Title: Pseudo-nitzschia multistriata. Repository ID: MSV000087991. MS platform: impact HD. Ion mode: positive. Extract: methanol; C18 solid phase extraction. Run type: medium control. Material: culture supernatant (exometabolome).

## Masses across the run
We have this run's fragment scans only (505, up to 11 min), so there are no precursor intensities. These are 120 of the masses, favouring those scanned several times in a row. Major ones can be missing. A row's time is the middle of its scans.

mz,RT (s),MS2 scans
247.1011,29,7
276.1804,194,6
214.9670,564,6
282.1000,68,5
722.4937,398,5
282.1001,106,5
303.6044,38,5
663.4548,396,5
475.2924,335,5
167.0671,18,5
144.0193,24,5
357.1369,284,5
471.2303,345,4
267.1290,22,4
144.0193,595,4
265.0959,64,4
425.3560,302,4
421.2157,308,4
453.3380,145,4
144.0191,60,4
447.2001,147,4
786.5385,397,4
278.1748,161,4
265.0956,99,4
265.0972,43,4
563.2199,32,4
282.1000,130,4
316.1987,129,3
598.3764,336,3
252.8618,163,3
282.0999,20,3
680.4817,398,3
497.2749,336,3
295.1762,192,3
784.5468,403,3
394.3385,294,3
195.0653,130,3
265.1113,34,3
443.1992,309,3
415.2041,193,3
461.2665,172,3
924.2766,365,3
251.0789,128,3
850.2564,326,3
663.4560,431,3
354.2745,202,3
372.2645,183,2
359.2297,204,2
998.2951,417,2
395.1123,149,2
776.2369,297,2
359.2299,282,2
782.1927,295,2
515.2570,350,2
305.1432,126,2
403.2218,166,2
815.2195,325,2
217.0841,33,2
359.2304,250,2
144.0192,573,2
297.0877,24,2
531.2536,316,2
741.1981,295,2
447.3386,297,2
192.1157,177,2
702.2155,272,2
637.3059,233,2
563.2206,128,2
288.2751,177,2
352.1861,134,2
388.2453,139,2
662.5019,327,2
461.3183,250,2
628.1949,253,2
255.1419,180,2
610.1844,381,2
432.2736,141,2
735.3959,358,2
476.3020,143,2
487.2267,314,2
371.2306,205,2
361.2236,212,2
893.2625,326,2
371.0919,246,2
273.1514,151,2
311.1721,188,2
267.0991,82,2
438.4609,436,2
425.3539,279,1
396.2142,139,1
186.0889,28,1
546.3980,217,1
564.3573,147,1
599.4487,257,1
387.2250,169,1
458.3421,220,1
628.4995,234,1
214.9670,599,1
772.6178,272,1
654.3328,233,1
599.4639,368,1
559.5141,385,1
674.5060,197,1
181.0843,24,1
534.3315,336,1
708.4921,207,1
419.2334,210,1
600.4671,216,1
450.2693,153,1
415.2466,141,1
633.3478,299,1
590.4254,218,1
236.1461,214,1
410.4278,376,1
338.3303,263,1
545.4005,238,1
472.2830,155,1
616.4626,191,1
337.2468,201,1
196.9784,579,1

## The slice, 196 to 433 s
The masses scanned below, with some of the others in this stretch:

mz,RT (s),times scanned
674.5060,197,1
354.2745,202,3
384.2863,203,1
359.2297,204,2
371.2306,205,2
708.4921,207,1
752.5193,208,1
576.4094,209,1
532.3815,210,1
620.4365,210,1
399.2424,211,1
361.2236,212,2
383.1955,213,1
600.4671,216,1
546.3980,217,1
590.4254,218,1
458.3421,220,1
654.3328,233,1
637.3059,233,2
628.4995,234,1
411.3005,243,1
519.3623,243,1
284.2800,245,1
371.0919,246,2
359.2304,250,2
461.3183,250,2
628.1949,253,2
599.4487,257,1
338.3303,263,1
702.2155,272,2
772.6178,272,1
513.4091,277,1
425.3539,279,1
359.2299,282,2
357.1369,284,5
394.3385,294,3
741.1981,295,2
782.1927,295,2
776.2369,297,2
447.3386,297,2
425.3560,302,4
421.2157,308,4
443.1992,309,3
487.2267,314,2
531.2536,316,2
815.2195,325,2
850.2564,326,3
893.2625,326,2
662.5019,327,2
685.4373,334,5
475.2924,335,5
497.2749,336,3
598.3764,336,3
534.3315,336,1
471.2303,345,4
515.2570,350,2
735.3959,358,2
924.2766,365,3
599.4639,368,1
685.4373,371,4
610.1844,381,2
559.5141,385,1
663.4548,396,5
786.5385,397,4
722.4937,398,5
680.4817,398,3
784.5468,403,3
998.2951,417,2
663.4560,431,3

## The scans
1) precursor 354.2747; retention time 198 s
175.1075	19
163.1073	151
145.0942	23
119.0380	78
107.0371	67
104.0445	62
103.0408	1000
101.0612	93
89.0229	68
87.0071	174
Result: Fragments with one fitting formula: 163.1073 C6H15N2O3+, 89.0229 C3H5O3+, 87.0071 C3H3O3+.

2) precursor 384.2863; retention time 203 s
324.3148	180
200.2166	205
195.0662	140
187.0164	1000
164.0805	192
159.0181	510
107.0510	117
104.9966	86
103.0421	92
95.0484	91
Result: Unknown.

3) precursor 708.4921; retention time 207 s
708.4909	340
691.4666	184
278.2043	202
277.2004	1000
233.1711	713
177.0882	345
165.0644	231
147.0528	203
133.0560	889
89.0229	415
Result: Fragments with one fitting formula: 89.0229 C3H5O3+.

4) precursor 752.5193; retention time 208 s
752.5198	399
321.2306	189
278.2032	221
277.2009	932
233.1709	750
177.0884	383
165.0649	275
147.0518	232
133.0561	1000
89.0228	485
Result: Fragments with one fitting formula: 89.0228 C3H5O3+.

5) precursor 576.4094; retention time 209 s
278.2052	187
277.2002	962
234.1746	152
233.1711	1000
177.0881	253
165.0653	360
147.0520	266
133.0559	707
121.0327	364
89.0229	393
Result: Fragments with one fitting formula: 89.0229 C3H5O3+.

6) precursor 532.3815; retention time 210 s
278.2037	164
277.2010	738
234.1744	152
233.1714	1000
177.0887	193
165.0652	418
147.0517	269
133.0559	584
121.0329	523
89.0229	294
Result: Fragments with one fitting formula: 89.0229 C3H5O3+.

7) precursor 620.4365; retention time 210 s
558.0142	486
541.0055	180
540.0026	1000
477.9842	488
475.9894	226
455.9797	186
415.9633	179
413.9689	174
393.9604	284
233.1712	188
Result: Best ion formula, uncertain: C32H62NO10+. This spectrum alone may not be enough to confirm it. Some main peaks are unassigned, so the spectrum may be mixed.

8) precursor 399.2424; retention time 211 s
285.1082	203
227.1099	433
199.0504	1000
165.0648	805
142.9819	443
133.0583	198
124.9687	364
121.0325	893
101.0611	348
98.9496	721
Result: No confident match or formula.

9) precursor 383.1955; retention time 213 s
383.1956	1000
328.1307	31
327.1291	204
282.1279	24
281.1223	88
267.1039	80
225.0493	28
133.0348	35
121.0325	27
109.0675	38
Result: No annotation.

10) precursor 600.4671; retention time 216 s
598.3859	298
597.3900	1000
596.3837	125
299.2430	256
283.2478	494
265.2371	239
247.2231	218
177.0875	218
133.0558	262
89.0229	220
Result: Fragments with one fitting formula: 89.0229 C3H5O3+.

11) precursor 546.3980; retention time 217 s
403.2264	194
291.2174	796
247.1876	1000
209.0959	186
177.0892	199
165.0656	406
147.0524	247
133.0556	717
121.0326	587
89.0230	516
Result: Fragments with one fitting formula: 89.0230 C3H5O3+.

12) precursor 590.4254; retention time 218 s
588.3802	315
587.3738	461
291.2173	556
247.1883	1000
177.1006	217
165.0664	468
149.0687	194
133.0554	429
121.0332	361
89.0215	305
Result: Unassigned.

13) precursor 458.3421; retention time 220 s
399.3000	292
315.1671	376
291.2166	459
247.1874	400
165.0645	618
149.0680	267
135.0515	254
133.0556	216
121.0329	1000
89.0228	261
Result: Fragments with one fitting formula: 89.0228 C3H5O3+.

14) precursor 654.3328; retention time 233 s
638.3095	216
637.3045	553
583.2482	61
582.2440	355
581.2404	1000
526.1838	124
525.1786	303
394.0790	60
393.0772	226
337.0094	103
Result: Best ion formula, uncertain: C33H54NO8P2+. This spectrum alone may not be enough to confirm it.

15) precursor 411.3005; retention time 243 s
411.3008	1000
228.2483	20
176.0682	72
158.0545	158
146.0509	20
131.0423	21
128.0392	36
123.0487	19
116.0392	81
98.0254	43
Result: No confident match or formula.

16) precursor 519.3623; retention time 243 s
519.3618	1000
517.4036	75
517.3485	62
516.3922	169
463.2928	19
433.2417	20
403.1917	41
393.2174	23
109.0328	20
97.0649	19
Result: Fragments with one fitting formula: 97.0649 C6H9O+.

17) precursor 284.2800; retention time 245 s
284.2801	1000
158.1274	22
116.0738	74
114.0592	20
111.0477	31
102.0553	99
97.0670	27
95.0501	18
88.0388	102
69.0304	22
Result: Not annotated.

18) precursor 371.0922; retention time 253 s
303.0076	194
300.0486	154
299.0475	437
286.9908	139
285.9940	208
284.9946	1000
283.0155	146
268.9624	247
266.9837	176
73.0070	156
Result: Probably not a sample metabolite as such: iron adduct ion, FeC14H23N2O6+. A better scan would help confirm this.

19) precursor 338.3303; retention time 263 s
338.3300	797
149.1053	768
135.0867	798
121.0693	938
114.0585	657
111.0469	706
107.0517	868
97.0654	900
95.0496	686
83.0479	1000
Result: Fragments with one fitting formula: 95.0496 C6H7O+.

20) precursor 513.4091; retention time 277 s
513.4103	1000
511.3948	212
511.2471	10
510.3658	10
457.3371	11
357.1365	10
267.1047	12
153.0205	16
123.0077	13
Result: Candidate ion formulas, none certain: C37H53O+ 0.22.

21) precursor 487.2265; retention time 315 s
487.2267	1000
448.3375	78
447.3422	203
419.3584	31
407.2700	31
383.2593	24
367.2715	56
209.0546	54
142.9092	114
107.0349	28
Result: Losses from the precursor: SO3 to 407.2700. Fragments with one fitting formula: 107.0349 C4H3N4+.

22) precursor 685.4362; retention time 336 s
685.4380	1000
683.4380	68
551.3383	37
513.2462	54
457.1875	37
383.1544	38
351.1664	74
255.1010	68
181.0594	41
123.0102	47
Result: Composition C42H63NaO4P+; not identified further. This ion alone may not settle the call.

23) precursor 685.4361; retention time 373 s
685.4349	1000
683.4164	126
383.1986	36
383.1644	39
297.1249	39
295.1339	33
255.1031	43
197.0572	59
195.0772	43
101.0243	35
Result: Best ion formula, uncertain: C42H63NaO4P+. This ion alone may not settle the call.

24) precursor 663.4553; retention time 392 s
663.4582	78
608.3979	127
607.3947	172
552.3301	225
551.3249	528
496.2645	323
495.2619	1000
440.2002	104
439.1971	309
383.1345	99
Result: Composition C42H64O4P+; not identified further. A better scan would help confirm this.

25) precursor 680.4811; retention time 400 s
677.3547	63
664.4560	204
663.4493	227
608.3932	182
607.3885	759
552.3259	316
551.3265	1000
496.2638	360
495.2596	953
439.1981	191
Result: Best ion formula, uncertain: C42H67NO4P+. This ion alone may not settle the call.

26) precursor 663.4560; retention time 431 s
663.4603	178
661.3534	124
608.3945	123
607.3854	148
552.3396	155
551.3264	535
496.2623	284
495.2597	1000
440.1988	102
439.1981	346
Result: Composition C42H64O4P+; not identified further. A better scan would help confirm this. Some main peaks are unassigned, so the spectrum may be mixed.

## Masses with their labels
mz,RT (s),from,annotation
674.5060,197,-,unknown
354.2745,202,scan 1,unknown
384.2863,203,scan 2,unknown
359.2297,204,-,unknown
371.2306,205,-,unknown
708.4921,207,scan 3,unknown
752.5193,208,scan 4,unknown
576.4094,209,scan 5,unknown
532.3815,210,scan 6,unknown
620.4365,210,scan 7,tentatively C32H62NO10+ (the spectrum may be mixed)
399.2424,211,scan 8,unknown
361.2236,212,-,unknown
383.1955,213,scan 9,unknown
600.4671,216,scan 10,unknown
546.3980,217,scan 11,unknown
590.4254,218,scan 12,unknown
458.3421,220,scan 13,unknown
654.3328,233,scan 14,tentatively C33H54NO8P2+
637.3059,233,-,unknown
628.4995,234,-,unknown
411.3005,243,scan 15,unknown
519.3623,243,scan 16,unknown
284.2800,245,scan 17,unknown
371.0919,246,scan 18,probably an iron adduct ion
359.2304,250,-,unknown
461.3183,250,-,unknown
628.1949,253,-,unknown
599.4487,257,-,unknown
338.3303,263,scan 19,unknown
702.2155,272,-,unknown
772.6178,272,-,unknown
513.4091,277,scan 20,unknown
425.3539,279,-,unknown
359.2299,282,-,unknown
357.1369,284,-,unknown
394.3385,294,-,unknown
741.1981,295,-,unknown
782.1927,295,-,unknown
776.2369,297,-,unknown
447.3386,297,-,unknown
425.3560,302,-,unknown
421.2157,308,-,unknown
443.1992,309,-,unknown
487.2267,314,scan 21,unknown
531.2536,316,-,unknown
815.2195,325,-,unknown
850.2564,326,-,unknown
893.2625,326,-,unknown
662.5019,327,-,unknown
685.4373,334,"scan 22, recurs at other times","probably C42H63NaO4P+ (perhaps background, or a peak's tail)"
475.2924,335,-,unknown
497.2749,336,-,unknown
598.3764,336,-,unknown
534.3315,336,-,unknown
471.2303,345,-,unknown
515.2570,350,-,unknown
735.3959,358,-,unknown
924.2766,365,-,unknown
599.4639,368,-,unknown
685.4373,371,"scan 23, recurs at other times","tentatively C42H63NaO4P+ (perhaps background, or a peak's tail)"
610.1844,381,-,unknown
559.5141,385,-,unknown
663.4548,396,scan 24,probably C42H64O4P+
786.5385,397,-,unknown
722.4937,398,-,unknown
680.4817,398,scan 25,tentatively C42H67NO4P+
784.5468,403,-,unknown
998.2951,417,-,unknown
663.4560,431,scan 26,probably C42H64O4P+ (the spectrum may be mixed)